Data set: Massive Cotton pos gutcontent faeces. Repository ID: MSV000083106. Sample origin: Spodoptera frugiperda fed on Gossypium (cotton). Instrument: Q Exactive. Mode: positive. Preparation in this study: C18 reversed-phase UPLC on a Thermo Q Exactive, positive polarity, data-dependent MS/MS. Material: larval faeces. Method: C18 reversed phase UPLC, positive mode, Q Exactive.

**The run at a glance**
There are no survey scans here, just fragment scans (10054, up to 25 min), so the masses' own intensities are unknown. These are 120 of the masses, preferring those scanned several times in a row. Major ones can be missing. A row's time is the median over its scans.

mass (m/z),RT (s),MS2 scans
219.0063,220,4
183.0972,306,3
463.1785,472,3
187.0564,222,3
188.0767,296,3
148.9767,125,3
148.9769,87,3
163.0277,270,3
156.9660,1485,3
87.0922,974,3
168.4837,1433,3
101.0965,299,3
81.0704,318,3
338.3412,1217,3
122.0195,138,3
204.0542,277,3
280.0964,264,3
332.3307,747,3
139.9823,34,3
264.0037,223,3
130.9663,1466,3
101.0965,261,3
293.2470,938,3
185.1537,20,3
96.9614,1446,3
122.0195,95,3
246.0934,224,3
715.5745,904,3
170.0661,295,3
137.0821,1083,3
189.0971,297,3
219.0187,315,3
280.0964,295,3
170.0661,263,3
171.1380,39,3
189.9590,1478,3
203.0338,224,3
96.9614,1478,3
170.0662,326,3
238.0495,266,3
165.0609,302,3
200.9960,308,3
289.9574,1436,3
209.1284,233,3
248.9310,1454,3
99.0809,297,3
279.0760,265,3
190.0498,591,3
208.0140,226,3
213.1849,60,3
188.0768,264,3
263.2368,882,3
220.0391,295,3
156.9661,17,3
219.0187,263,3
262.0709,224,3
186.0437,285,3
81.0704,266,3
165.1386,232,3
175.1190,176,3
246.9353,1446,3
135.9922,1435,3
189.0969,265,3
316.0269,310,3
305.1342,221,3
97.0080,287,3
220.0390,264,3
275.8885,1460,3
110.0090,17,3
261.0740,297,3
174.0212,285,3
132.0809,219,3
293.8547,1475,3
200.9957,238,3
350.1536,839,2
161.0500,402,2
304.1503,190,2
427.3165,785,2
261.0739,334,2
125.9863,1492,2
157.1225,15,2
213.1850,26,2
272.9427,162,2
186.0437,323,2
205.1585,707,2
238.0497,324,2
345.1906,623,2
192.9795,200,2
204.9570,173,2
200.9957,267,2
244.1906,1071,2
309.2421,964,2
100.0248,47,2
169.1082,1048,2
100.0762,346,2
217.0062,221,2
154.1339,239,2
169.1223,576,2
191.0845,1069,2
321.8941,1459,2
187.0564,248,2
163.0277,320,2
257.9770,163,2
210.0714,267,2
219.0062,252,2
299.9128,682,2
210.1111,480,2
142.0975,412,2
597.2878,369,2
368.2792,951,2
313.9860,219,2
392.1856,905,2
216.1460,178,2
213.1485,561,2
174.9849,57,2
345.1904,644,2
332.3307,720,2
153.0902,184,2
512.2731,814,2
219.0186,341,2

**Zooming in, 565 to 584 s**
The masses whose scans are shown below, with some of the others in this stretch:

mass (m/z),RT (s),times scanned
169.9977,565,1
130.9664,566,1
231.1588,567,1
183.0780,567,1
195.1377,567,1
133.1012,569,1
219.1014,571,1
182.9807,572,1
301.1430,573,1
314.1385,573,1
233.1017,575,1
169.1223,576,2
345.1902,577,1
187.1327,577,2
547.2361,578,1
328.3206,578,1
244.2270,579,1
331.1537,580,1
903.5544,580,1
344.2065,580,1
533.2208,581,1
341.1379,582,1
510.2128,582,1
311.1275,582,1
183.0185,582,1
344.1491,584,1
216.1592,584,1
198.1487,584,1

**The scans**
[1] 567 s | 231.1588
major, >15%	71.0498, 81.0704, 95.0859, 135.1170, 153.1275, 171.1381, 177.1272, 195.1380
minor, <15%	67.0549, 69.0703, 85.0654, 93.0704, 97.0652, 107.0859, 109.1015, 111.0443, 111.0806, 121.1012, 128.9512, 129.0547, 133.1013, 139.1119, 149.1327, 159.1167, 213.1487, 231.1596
C12H23O4+; most likely C12H22O4 as [M+H]+. No structure assigned. Confidence 0.98.
Peak assignments:
- 231.1596: precursor
- 213.1487: C12H21O3+ (loss of H2O)
- 195.1380: C12H19O2+ (loss of 2 H2O)
- 177.1272: C12H17O+ (loss of 3 H2O)
- 171.1381: C10H19O2+ (loss of C2H4O2)
- 159.1167: C12H15+
- 153.1275: C10H17O+ (loss of C2H6O3)
- 149.1327: C11H17+
- 135.1170: C10H15+
- 133.1013: C10H13+
- 129.0547: C6H9O3+
- 111.0443: C6H7O2+
- 109.1015: C8H13+
- 107.0859: C8H11+
- 97.0652: C6H9O+
- 95.0859: C7H11+
- 93.0704: C7H9+
- 85.0654: C5H9O+
- 81.0704: C6H9+
- 71.0498: C4H7O+
- 69.0703: C5H9+
- 67.0549: C5H7+

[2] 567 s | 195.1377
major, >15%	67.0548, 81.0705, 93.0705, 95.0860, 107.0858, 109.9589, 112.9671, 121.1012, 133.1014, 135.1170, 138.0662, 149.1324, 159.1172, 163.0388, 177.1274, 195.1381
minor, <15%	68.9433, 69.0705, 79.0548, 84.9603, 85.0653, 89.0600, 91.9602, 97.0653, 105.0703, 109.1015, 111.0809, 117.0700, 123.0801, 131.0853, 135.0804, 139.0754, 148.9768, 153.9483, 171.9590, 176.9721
Composition C12H19O2+; not identified further. Confidence 1.00. Likely class: Lactones.
Peak assignments:
- 195.1381: precursor
- 177.1274: C12H17O+ (loss of H2O)
- 159.1172: C12H15+ (loss of 2 H2O)
- 149.1324: C11H17+ (loss of CH2O2)
- 139.0754: C8H11O2+ (loss of C4H8)
- 135.1170: C10H15+ (loss of C2H4O2)
- 135.0804: C9H11O+ (loss of C3H8O)
- 133.1014: C10H13+ (loss of C2H6O2)
- 131.0853: C10H11+
- 123.0801: C8H11O+ (loss of C4H8O)
- 121.1012: C9H13+ (loss of C3H6O2)
- 117.0700: C9H9+
- 111.0809: C7H11O+ (loss of C5H8O)
- 109.1015: C8H13+ (loss of C4H6O2)
- 107.0858: C8H11+ (loss of C4H8O2)
- 105.0703: C8H9+ (loss of C4H10O2)
- 97.0653: C6H9O+ (loss of C6H10O)
- 95.0860: C7H11+
- 93.0705: C7H9+
- 85.0653: C5H9O+
- 81.0705: C6H9+
- 79.0548: C6H7+
- 69.0705: C5H9+
- 67.0548: C5H7+

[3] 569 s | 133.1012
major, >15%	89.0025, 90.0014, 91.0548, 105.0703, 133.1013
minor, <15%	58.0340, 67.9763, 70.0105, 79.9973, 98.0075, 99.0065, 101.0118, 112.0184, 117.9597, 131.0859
Composition C10H13+; not identified further. Confidence 1.00.
Peak assignments:
- 133.1013: precursor
- 105.0703: C8H9+ (loss of C2H4)
- 91.0548: C7H7+ (loss of C3H6)

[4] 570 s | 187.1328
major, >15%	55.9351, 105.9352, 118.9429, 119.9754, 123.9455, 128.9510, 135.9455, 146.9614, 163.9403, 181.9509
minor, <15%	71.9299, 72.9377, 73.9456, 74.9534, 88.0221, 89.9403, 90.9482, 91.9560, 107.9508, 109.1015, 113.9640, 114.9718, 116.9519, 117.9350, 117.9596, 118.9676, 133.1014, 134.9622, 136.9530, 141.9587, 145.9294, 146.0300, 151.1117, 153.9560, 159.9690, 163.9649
Reads as inorganic or metal-containing ion. Confidence 0.80.

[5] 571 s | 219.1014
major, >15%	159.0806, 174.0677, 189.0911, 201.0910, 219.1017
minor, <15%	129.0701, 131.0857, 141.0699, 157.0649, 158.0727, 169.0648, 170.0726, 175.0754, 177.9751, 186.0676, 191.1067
Composition C13H15O3+; not identified further. Confidence 1.00.
Peak assignments:
- 219.1017: precursor
- 201.0910: C13H13O2+ (loss of H2O)
- 191.1067: C12H15O2+ (loss of CO)
- 189.0911: C12H13O2+ (loss of CH2O)
- 175.0754: C11H11O2+ (loss of C2H4O)
- 174.0677: C11H10O2+•
- 169.0648: C12H9O+
- 159.0806: C11H11O+ (loss of C2H4O2)
- 157.0649: C11H9O+ (loss of C2H6O2)
- 141.0699: C11H9+ (loss of C2H6O3)
- 131.0857: C10H11+ (loss of C3H4O3)
- 129.0701: C10H9+ (loss of C3H6O3)

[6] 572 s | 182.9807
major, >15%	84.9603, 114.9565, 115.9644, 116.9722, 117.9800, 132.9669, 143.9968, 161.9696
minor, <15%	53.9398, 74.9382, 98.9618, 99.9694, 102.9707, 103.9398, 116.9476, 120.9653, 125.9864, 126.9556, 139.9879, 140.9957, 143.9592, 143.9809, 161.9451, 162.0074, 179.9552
Reads as inorganic or metal-containing ion. Confidence 0.80.

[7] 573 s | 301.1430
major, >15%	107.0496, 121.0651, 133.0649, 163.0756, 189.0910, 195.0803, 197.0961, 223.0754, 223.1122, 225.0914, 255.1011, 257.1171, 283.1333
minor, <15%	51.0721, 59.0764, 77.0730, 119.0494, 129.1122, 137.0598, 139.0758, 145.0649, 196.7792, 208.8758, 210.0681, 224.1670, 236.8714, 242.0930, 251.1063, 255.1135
Composition C18H21O4+; not identified further. Confidence 1.00.
Peak assignments:
- 283.1333: C18H19O3+ (loss of H2O)
- 257.1171: C16H17O3+ (loss of C2H4O)
- 225.0914: C15H13O2+ (loss of C3H8O2)
- 223.1122: C16H15O+ (loss of C2H6O3)
- 223.0754: C15H11O2+
- 197.0961: C14H13O+
- 195.0803: C14H11O+
- 189.0910: C12H13O2+
- 163.0756: C10H11O2+
- 145.0649: C10H9O+
- 139.0758: C8H11O2+
- 137.0598: C8H9O2+
- 133.0649: C9H9O+
- 121.0651: C8H9O+
- 119.0494: C8H7O+
- 107.0496: C7H7O+

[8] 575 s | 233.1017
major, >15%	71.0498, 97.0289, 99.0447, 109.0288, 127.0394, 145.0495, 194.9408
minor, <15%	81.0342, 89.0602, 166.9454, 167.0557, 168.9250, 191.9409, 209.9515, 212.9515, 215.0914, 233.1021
Composition C10H17O6+; not identified further. Confidence 0.98.
Peak assignments:
- 233.1021: precursor
- 215.0914: C10H15O5+ (loss of H2O)
- 167.0557: C5H11O6+ (loss of C5H6)
- 145.0495: C6H9O4+ (loss of C4H8O2)
- 127.0394: C6H7O3+
- 109.0288: C6H5O2+
- 99.0447: C5H7O2+
- 97.0289: C5H5O2+
- 89.0602: C4H9O2+
- 81.0342: C5H5O+
- 71.0498: C4H7O+

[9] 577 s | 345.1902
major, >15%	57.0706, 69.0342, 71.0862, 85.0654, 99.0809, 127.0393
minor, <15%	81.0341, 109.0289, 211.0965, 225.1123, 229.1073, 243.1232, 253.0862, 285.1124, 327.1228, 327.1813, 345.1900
Composition C17H29O7+; not identified further. Confidence 0.96.
Peak assignments:
- 345.1900: precursor
- 327.1813: C17H27O6+ (loss of H2O)
- 243.1232: C12H19O5+
- 229.1073: C11H17O5+
- 225.1123: C12H17O4+
- 211.0965: C11H15O4+
- 127.0393: C6H7O3+
- 109.0289: C6H5O2+
- 99.0809: C6H11O+
- 85.0654: C5H9O+
- 81.0341: C5H5O+
- 71.0862: C5H11+
- 69.0342: C4H5O+
- 57.0706: C4H9+

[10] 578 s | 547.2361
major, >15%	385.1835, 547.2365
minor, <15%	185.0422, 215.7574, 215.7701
Best ion formula, uncertain: C23H40NaO13+. Confidence 0.81.
Peak assignments:
- 547.2365: precursor
- 385.1835: C17H30NaO8+
- 185.0422: C6H10NaO5+

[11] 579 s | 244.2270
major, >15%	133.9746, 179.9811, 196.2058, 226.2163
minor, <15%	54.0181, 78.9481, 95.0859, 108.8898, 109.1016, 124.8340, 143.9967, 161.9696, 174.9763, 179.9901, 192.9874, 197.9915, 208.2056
Composition C14H30NO2+; not identified further. Confidence 0.96.
Peak assignments:
- 226.2163: C14H28NO+ (loss of H2O)
- 208.2056: C14H26N+ (loss of 2 H2O)
- 196.2058: C13H26N+ (loss of CH4O2)
- 109.1016: C8H13+
- 95.0859: C7H11+

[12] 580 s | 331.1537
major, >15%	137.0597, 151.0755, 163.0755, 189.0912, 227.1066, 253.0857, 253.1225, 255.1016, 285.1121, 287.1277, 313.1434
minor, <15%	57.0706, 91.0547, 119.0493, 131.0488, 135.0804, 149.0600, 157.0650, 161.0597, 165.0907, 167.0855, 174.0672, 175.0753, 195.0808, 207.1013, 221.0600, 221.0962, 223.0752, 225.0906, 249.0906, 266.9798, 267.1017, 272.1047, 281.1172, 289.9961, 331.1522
Composition C19H23O5+; not identified further. Confidence 1.00.
Peak assignments:
- 331.1522: precursor
- 313.1434: C19H21O4+ (loss of H2O)
- 287.1277: C17H19O4+ (loss of C2H4O)
- 285.1121: C17H17O4+ (loss of C2H6O)
- 281.1172: C18H17O3+
- 267.1017: C17H15O3+
- 255.1016: C16H15O3+ (loss of C3H8O2)
- 253.1225: C17H17O2+ (loss of C2H6O3)
- 253.0857: C16H13O3+
- 227.1066: C15H15O2+
- 221.0962: C16H13O+
- 207.1013: C12H15O3+
- 195.0808: C14H11O+
- 189.0912: C12H13O2+
- 175.0753: C11H11O2+
- 167.0855: C13H11+
- 165.0907: C10H13O2+
- 163.0755: C10H11O2+
- 161.0597: C10H9O2+
- 157.0650: C11H9O+
- 151.0755: C9H11O2+
- 149.0600: C9H9O2+
- 137.0597: C8H9O2+
- 131.0488: C9H7O+
- 119.0493: C8H7O+
- 57.0706: C4H9+

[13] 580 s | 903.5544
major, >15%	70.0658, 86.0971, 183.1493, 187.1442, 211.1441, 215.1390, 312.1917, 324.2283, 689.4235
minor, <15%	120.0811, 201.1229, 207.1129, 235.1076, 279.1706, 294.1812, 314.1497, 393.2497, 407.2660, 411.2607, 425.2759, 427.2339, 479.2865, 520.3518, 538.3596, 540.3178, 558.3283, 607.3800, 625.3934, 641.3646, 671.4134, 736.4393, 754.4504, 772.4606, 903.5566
Low-mass fragments fit 120.0811 C8H10N+, 86.0971 C5H12N+, 70.0658 C4H8N+. No formula scored well. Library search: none.

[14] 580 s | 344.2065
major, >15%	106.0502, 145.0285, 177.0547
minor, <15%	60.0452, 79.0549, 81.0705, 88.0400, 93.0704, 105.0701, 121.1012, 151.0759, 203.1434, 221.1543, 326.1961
C17H30NO6+; most likely C17H29NO6 as [M+H]+. No structure assigned. Confidence 0.75.
Peak assignments:
- 326.1961: C17H28NO5+ (loss of H2O)
- 203.1434: C14H19O+
- 177.0547: C10H9O3+
- 145.0285: C9H5O2+
- 106.0502: C3H8NO3+
- 93.0704: C7H9+
- 88.0400: C3H6NO2+
- 81.0705: C6H9+
- 79.0549: C6H7+
- 60.0452: C2H6NO+

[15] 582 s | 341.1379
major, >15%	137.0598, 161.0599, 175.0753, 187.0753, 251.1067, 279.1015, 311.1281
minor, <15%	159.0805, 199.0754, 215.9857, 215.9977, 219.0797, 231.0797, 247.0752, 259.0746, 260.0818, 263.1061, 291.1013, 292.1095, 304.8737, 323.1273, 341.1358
Composition C20H21O5+; not identified further. Confidence 1.00.
Peak assignments:
- 341.1358: precursor
- 311.1281: C19H19O4+ (loss of CH2O)
- 279.1015: C18H15O3+ (loss of C2H6O2)
- 251.1067: C17H15O2+ (loss of C3H6O3)
- 247.0752: C17H11O2+
- 199.0754: C13H11O2+
- 187.0753: C12H11O2+
- 175.0753: C11H11O2+
- 161.0599: C10H9O2+
- 137.0598: C8H9O2+

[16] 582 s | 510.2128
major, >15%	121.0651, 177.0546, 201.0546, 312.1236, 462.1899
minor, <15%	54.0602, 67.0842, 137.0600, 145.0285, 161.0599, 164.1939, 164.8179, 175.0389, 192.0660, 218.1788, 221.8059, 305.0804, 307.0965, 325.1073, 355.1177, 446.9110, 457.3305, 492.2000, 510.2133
[M+H]+ of C28H31NO8, probably Erythro-canabisine H, COc1cc(C(O)C(CO)Oc2ccc(C=CC(=O)NCCc3ccc(O)cc3)cc2OC)ccc1O. Confidence 0.74. Likely class: Lignan glycosides.
Peak assignments:
- 510.2133: precursor
- 355.1177: C20H19O6+
- 325.1073: C19H17O5+
- 312.1236: C18H18NO4+
- 307.0965: C19H15O4+
- 201.0546: C12H9O3+
- 192.0660: C10H10NO3+
- 177.0546: C10H9O3+ feruloyl acylium
- 175.0389: C10H7O3+
- 161.0599: C10H9O2+
- 145.0285: C9H5O2+
- 137.0600: C8H9O2+
- 121.0651: C8H9O+
Candidates for C28H31NO8 [M+H]+, with the chance of each:
- Erythro-canabisine H, COc1cc(C(O)C(CO)Oc2ccc(C=CC(=O)NCCc3ccc(O)cc3)cc2OC)ccc1O 0.74
- something else 0.26

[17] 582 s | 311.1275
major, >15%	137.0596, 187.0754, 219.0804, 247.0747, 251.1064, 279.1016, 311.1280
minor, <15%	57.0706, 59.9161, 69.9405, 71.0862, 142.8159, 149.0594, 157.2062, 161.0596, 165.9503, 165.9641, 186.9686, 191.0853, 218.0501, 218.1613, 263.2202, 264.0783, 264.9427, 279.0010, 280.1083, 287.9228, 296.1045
Composition C19H19O4+; not identified further. Confidence 0.99.
Peak assignments:
- 311.1280: precursor
- 279.1016: C18H15O3+ (loss of CH4O)
- 251.1064: C17H15O2+ (loss of C2H4O2)
- 219.0804: C16H11O+ (loss of C3H8O3)
- 191.0853: C15H11+
- 187.0754: C12H11O2+
- 161.0596: C10H9O2+
- 149.0594: C9H9O2+
- 137.0596: C8H9O2+
- 71.0862: C5H11+
- 57.0706: C4H9+
Candidates for C19H20O5 [M+H-H2O]+, with the chance of each:
- COc1cc(C2COc3c(OC)cc(C=CCO)cc32)ccc1O 0.08
- COc1cc(C2Oc3ccc(C=CCO)cc3C2OC)ccc1O 0.03
- something else 0.89

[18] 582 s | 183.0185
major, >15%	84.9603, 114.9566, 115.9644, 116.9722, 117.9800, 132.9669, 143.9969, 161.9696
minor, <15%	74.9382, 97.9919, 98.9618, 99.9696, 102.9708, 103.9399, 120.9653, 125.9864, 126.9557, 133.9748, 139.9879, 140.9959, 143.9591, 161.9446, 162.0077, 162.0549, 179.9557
Reads as inorganic or metal-containing ion. Confidence 0.80.

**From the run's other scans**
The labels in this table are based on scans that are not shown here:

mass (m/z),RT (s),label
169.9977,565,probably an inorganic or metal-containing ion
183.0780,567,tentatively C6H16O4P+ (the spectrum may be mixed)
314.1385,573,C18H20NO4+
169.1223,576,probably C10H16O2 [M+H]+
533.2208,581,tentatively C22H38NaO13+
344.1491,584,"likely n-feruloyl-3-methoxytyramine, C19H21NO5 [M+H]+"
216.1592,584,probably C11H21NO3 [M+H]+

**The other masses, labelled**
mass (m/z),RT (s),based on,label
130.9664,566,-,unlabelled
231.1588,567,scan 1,probably C12H22O4 [M+H]+
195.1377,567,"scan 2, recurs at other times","C12H19O2+ (perhaps background, or a peak's tail)"
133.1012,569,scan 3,C10H13+
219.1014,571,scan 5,C13H15O3+
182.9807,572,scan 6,probably an inorganic or metal-containing ion
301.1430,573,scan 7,C18H21O4+
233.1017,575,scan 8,C10H17O6+
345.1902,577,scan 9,C17H29O7+
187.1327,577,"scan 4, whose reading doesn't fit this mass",unlabelled
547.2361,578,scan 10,tentatively C23H40NaO13+
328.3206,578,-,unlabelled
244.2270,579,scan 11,C14H30NO2+
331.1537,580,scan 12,C19H23O5+
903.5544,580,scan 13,unlabelled
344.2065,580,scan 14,probably C17H29NO6 [M+H]+
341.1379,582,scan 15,C20H21O5+
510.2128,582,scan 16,"likely Erythro-canabisine H, C28H31NO8 [M+H]+"
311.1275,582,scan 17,C19H19O4+
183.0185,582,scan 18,probably an inorganic or metal-containing ion
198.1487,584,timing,probably [M+H-H2O]+ of the molecule that gives 216.1592 (C11H21NO3)

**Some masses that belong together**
- At 584 s, 2 masses probably come from one molecule, C11H21NO3: 216.1592 [M+H]+ and 198.1487 [M+H-H2O]+.